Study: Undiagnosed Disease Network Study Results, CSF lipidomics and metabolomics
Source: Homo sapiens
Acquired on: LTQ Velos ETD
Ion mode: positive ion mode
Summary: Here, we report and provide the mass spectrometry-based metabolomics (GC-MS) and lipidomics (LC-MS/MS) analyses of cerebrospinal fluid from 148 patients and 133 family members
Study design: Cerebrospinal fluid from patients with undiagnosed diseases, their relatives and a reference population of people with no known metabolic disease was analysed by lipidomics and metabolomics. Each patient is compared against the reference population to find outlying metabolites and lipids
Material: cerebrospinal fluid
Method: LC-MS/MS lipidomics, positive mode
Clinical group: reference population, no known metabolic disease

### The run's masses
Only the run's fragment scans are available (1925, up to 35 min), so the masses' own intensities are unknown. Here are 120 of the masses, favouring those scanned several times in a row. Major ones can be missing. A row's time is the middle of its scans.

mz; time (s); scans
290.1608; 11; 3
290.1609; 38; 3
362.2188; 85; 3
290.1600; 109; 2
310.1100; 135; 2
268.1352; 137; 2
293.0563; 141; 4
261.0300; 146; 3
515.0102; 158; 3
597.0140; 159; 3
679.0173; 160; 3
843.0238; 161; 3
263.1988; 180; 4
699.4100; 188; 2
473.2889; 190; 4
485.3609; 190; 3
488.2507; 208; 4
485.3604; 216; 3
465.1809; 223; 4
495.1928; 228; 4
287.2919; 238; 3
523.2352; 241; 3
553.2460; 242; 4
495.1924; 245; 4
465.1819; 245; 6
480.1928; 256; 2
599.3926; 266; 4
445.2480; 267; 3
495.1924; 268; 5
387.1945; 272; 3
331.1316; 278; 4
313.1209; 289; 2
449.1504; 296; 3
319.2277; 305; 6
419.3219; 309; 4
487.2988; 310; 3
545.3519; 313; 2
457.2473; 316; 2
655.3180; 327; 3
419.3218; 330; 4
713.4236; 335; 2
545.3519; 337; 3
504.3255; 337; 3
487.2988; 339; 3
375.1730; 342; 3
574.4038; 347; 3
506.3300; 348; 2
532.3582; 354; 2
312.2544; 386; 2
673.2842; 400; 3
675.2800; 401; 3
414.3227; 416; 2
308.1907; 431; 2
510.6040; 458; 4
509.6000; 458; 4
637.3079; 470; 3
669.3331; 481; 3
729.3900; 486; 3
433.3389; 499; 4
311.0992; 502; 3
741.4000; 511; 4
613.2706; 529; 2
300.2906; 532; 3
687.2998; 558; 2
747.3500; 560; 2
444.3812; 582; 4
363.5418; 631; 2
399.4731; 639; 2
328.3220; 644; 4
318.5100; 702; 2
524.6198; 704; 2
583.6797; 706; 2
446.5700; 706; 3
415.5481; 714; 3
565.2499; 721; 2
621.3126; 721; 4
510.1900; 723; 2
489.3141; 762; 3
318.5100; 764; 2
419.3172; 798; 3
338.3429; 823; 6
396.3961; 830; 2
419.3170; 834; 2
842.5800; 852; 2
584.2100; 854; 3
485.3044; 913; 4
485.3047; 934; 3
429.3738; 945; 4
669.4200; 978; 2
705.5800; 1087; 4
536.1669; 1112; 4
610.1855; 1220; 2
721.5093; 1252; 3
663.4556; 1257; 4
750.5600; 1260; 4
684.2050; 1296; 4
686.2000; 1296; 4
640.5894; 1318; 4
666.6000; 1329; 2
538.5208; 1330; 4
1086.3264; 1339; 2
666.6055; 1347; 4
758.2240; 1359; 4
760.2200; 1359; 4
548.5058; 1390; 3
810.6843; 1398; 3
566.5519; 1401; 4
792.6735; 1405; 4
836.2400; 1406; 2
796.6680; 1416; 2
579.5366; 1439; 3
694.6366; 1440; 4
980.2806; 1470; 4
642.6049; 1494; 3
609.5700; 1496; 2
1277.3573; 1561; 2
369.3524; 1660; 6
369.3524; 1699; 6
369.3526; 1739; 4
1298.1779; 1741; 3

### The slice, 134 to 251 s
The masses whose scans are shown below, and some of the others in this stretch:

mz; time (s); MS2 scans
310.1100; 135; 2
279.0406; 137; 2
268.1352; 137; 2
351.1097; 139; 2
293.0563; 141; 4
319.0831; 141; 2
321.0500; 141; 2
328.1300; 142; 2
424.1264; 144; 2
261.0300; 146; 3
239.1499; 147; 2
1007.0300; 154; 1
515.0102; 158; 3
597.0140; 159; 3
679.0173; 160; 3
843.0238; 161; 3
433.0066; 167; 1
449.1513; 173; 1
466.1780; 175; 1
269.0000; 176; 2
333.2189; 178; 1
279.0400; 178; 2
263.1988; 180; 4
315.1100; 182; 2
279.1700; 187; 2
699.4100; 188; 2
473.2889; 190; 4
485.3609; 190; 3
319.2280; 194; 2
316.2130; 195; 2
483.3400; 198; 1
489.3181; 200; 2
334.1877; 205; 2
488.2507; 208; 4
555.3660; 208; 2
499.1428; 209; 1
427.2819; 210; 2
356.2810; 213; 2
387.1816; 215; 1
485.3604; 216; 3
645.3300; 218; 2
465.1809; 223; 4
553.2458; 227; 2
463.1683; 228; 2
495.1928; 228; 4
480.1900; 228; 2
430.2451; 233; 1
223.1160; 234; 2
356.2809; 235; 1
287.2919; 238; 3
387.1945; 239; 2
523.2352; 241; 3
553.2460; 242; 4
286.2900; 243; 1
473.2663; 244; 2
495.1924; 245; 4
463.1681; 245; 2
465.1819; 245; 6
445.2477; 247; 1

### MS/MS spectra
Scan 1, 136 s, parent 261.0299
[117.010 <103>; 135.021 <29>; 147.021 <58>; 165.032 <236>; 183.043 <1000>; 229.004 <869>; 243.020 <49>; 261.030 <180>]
Likely metal adduct ion. (p = 0.72)

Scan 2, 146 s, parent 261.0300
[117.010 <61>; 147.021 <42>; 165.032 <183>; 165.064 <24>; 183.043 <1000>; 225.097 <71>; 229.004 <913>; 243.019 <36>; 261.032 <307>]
Likely metal adduct ion. (p = 0.72)

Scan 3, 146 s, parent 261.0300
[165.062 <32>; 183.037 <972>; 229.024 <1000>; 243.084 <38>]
Likely metal adduct ion. A better scan would help confirm this. (p = 0.71)

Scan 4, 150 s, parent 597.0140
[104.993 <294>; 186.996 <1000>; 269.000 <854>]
Likely salt cluster ion: C14H21O14Na8+. (p = 0.94)

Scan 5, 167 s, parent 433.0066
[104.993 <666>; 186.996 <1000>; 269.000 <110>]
Likely salt cluster ion: C10H15O10Na6+. (p = 0.87)

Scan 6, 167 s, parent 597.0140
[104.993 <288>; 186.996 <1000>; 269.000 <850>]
Likely salt cluster ion: C14H21O14Na8+. (p = 0.94)

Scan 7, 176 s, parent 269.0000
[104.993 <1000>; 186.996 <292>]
Likely salt cluster ion: C6H9O6Na4+. A better scan would help confirm this. (p = 0.93)

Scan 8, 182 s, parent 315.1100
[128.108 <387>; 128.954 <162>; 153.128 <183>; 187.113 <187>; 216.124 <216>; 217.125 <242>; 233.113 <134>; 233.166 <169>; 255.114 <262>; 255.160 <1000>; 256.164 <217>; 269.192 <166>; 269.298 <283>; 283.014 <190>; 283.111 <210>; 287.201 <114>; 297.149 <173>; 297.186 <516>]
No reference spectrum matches. No formula scored well. Fragments with one fitting formula: 153.128 C10H17O+.

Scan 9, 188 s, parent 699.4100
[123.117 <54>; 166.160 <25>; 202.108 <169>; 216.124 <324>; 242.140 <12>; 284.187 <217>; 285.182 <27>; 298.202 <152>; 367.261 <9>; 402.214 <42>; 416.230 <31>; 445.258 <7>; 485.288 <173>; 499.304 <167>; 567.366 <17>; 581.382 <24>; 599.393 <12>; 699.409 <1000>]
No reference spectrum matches. No formula scored well. Fragments with one fitting formula: 166.160 C11H20N+, 123.117 C9H15+.

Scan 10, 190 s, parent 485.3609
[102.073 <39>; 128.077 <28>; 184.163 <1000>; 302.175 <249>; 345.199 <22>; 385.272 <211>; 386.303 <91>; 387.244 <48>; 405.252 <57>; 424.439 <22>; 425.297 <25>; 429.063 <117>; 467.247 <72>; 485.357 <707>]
Ion formula C26H49N2O6+; adduct and structure open. A better scan would help confirm this.

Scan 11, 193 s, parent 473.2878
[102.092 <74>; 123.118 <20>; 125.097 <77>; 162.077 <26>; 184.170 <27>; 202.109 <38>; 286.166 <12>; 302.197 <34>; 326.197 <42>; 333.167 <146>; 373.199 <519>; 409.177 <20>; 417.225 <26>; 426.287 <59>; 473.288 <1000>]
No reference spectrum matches. Candidate ion formulas, none certain: C23H41N2O8+, score 0.11.

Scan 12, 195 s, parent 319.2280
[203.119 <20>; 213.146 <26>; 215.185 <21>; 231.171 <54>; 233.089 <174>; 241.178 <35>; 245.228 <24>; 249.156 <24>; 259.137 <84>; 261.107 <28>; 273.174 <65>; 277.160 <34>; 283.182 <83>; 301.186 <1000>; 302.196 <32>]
Ion formula C20H31O3+; adduct and structure open. A better scan would help confirm this. Some main peaks are unassigned, so the spectrum may be mixed.

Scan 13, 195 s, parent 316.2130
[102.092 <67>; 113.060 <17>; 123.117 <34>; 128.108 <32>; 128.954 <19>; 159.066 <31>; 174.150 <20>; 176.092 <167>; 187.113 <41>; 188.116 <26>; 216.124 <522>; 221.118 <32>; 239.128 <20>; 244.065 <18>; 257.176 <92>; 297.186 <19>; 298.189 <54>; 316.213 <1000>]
Ion C16H30NO5+, likely [M+H]+ of C16H29NO5; structure open. (p = 0.74).
Structure candidates for C16H29NO5 [M+H]+, most likely first:
- COC(=O)CCC(=O)OCCN1C(C)(C)CC(O)CC1(C)C: 0.37
- C=C(CC(=O)OC)OOCCN1C(C)(C)CC(O)CC1(C)C: 0.17
- none of these: 0.46
Assigned peaks:
- m/z 102.092 C5H12NO+
- m/z 123.117 C9H15+
- m/z 128.108 C7H14NO+
- m/z 159.066 C7H11O4+
- m/z 176.092 C7H14NO4+
- m/z 187.113 C13H15O+
- m/z 216.124 C10H18NO4+
- m/z 221.118 C13H17O3+
- m/z 257.176 C14H25O4+ (C2H5NO lost)
- m/z 316.213 C16H30NO5+ (precursor)

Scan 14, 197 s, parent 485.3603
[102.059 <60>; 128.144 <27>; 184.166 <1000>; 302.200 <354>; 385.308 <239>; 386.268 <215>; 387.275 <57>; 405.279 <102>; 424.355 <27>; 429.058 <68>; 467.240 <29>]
Ion formula C26H49N2O6+; adduct and structure open. A better scan would help confirm this. Some main peaks are unassigned, so the spectrum may be mixed.

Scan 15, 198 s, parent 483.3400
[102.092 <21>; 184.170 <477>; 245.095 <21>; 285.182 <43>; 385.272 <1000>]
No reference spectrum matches. Candidate ion formulas, none certain: C26H47N2O6+, score 0.12.

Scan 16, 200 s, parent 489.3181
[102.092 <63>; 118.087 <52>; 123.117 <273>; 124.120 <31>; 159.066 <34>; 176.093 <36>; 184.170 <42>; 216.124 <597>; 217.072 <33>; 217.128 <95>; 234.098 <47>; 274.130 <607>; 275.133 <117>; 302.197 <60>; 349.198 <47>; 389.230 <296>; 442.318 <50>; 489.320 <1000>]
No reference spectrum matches. Candidate ion formulas, none certain: C24H45N2O8+, score 0.23. Fragments with one fitting formula: 123.117 C9H15+, 118.087 C5H12NO2+.

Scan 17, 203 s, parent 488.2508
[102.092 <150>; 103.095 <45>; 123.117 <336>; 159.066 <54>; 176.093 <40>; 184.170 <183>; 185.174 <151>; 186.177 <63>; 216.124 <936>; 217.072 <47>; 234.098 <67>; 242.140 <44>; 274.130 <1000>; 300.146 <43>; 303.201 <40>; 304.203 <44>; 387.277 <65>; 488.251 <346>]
Best ion formula, uncertain: C23H38NO10+. (p = 0.69).
Assigned peaks:
- m/z 102.092 C5H12NO+
- m/z 123.117 C9H15+
- m/z 159.066 C7H11O4+
- m/z 176.093 C7H14NO4+
- m/z 184.170 C11H22NO+
- m/z 216.124 C10H18NO4+
- m/z 217.072 C9H13O6+
- m/z 234.098 C9H16NO6+
- m/z 242.140 C12H20NO4+
- m/z 274.130 C12H20NO6+
- m/z 300.146 C14H22NO6+
- m/z 488.251 C23H38NO10+ (precursor)

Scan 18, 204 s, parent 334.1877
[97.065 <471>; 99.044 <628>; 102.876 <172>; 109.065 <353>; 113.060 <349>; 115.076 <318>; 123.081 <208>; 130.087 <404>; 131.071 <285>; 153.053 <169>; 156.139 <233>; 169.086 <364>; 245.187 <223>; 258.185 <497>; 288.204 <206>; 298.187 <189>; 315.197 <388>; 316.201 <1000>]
Ion formula C15H28NO7+; adduct and structure open. A better scan would help confirm this. (p = 0.91).
Assigned peaks:
- m/z 97.065 C6H9O+
- m/z 99.044 C5H7O2+
- m/z 109.065 C7H9O+
- m/z 113.060 C6H9O2+
- m/z 115.076 C6H11O2+
- m/z 123.081 C8H11O+
- m/z 131.071 C6H11O3+
- m/z 156.139 C9H18NO+
- m/z 169.086 C9H13O3+

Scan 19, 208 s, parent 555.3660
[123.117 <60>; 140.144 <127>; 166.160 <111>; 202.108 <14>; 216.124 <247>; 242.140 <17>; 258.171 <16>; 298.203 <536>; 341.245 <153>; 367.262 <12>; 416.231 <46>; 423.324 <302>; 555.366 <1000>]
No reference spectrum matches. Candidate ion formulas, none certain: C29H51N2O8+, score 0.17. Losses from the precursor: C5H8O4 to 423.324. Fragments with one fitting formula: 166.160 C11H20N+, 140.144 C9H18N+, 123.117 C9H15+.

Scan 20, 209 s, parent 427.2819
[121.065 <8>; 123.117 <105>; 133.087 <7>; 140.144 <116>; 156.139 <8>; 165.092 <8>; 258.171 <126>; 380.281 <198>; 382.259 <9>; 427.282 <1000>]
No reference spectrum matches. Candidate ion formulas, none certain: C22H39N2O6+, score 0.19. Fragments with one fitting formula: 140.144 C9H18N+, 123.117 C9H15+.

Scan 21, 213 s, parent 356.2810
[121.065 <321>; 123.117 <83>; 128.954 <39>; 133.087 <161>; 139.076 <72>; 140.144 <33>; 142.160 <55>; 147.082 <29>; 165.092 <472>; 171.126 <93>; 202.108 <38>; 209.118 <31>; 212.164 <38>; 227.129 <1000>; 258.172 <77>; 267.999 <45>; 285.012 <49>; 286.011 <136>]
Tentatively CC(C)(C)CC(C)(C)c1ccc(OCCOCCOCCO)cc1 or a related isomer (C20H34O4, [M+NH4]+). (p = 0.52).
Structure candidates for C20H34O4 [M+NH4]+, most likely first:
- CC(C)(C)CC(C)(C)c1ccc(OCCOCCOCCO)cc1: 0.37
- CCCCCC(C)(C)c1ccc(OCCOCCOCCO)cc1: 0.06
- none of these: 0.57
Assigned peaks:
- m/z 121.065 C8H9O+
- m/z 123.117 C9H15+
- m/z 139.076 C8H11O2+
- m/z 165.092 C10H13O2+
- m/z 227.129 C12H19O4+
- m/z 258.172 C13H24NO4+ (C7H14 lost)

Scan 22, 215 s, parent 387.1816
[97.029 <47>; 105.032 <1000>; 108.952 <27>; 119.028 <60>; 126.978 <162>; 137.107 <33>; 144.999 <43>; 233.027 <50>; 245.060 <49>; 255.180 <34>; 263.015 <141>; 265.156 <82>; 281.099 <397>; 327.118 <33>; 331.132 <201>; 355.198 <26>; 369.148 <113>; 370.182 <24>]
Best ion formula, uncertain: C22H27O6+. A better scan would help confirm this. Some main peaks are unassigned, so the spectrum may be mixed.

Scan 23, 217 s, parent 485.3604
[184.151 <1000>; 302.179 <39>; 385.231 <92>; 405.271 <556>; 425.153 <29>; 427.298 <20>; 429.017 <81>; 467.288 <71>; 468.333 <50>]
Best ion formula, uncertain: C26H49N2O6+. A better scan would help confirm this.

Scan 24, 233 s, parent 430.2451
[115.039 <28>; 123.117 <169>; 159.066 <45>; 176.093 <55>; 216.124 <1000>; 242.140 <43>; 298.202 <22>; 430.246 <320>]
[M+H]+ of C21H35NO8; best candidate, uncertain: COC(=O)CCC(=O)OCCN1C(C)(C)CC(OC(=O)CCC(=O)OC)CC1(C)C. (p = 0.69).
Structure candidates for C21H35NO8 [M+H]+, most likely first:
- COC(=O)CCC(=O)OCCN1C(C)(C)CC(OC(=O)CCC(=O)OC)CC1(C)C: 0.69
- CC1(C)CC(OC(=O)CCCC(=O)O)CC(C)(C)N1CCOC(=O)CCCC(=O)O (in silico): 0.03
- none of these: 0.28
Assigned peaks:
- m/z 123.117 C9H15+
- m/z 159.066 C7H11O4+
- m/z 176.093 C7H14NO4+
- m/z 216.124 C10H18NO4+
- m/z 242.140 C12H20NO4+
- m/z 430.246 C21H36NO8+ (precursor)

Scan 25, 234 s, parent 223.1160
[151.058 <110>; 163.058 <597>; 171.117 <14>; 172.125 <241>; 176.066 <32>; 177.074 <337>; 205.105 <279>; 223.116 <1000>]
Ion C13H19OS+, likely [M+H]+ of C13H18OS; structure open. (p = 0.92). Class: Thiophenols.
Assigned peaks:
- m/z 151.058 C9H11S+ (C4H8O lost)
- m/z 163.058 C10H11S+ (C3H8O lost)
- m/z 177.074 C11H13S+ (C2H6O lost)
- m/z 205.105 C13H17S+ (H2O lost)
- m/z 223.116 C13H19OS+ (precursor)

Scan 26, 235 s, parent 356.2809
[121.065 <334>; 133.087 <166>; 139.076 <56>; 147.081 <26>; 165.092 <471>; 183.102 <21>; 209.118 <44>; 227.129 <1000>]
Tentatively CC(C)(C)CC(C)(C)c1ccc(OCCOCCOCCO)cc1 or a related isomer (C20H34O4, [M+NH4]+). (p = 0.52). Class: Benzene and substituted derivatives.
Structure candidates for C20H34O4 [M+NH4]+, most likely first:
- CC(C)(C)CC(C)(C)c1ccc(OCCOCCOCCO)cc1: 0.38
- CCCCCC(C)(C)c1ccc(OCCOCCOCCO)cc1: 0.06
- none of these: 0.56
Assigned peaks:
- m/z 121.065 C8H9O+
- m/z 139.076 C8H11O2+
- m/z 165.092 C10H13O2+
- m/z 227.129 C12H19O4+

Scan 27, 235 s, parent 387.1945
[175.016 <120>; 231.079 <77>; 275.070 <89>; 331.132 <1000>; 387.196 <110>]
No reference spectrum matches. Candidate ion formulas, none certain: C18H31N2O5S+, score 0.17; C19H32O6P+, score 0.13. Losses from the precursor: C4H8 to 331.132.

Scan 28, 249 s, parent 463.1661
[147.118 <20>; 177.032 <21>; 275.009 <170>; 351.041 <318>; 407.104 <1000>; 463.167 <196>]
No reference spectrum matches. Candidate ion formulas, none certain: C21H27N4O6S+, score 0.09. Losses from the precursor: C4H8 to 407.104.

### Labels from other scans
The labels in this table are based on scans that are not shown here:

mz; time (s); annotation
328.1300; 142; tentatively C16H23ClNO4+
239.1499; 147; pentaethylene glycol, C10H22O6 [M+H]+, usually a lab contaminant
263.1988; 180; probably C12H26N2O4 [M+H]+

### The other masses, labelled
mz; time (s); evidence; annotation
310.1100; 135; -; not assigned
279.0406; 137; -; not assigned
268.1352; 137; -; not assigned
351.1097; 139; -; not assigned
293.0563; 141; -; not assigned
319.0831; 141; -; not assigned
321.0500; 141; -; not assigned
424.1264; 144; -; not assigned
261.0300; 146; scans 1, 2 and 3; probably a metal adduct ion
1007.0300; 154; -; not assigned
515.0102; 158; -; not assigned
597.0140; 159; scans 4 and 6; probably a salt cluster ion
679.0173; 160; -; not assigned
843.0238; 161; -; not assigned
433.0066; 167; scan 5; probably a salt cluster ion
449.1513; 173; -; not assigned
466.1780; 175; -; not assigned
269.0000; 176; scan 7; probably a salt cluster ion
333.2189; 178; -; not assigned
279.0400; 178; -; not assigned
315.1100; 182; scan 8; not assigned
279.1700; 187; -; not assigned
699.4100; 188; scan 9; not assigned
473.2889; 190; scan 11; not assigned
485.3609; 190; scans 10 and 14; probably C26H49N2O6+
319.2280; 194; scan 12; probably C20H31O3+ (the spectrum may be mixed)
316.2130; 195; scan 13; probably C16H29NO5 [M+H]+
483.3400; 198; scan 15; not assigned
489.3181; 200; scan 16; not assigned
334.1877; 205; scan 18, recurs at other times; probably C15H28NO7+ (perhaps background, or a peak's tail)
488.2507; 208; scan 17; tentatively C23H38NO10+
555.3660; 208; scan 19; not assigned
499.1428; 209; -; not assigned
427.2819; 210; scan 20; not assigned
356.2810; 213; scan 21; tentatively CC(C)(C)CC(C)(C)c1ccc(OCCOCCOCCO)cc1 or an isomer, C20H34O4 [M+NH4]+, usually a lab contaminant
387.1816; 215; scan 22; tentatively C22H27O6+ (the spectrum may be mixed)
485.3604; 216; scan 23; tentatively C26H49N2O6+
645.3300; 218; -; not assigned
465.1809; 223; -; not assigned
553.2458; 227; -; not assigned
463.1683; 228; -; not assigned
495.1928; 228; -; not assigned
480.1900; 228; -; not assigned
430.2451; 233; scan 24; tentatively COC(=O)CCC(=O)OCCN1C(C)(C)CC(OC(=O)CCC(=O)OC)CC1(C)C, C21H35NO8 [M+H]+, usually a lab contaminant
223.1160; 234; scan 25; probably C13H18OS [M+H]+
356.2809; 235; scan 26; tentatively CC(C)(C)CC(C)(C)c1ccc(OCCOCCOCCO)cc1 or an isomer, C20H34O4 [M+NH4]+, usually a lab contaminant
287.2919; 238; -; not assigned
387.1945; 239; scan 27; not assigned
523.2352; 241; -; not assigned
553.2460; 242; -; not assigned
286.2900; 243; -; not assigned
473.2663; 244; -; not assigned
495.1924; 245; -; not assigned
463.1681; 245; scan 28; not assigned
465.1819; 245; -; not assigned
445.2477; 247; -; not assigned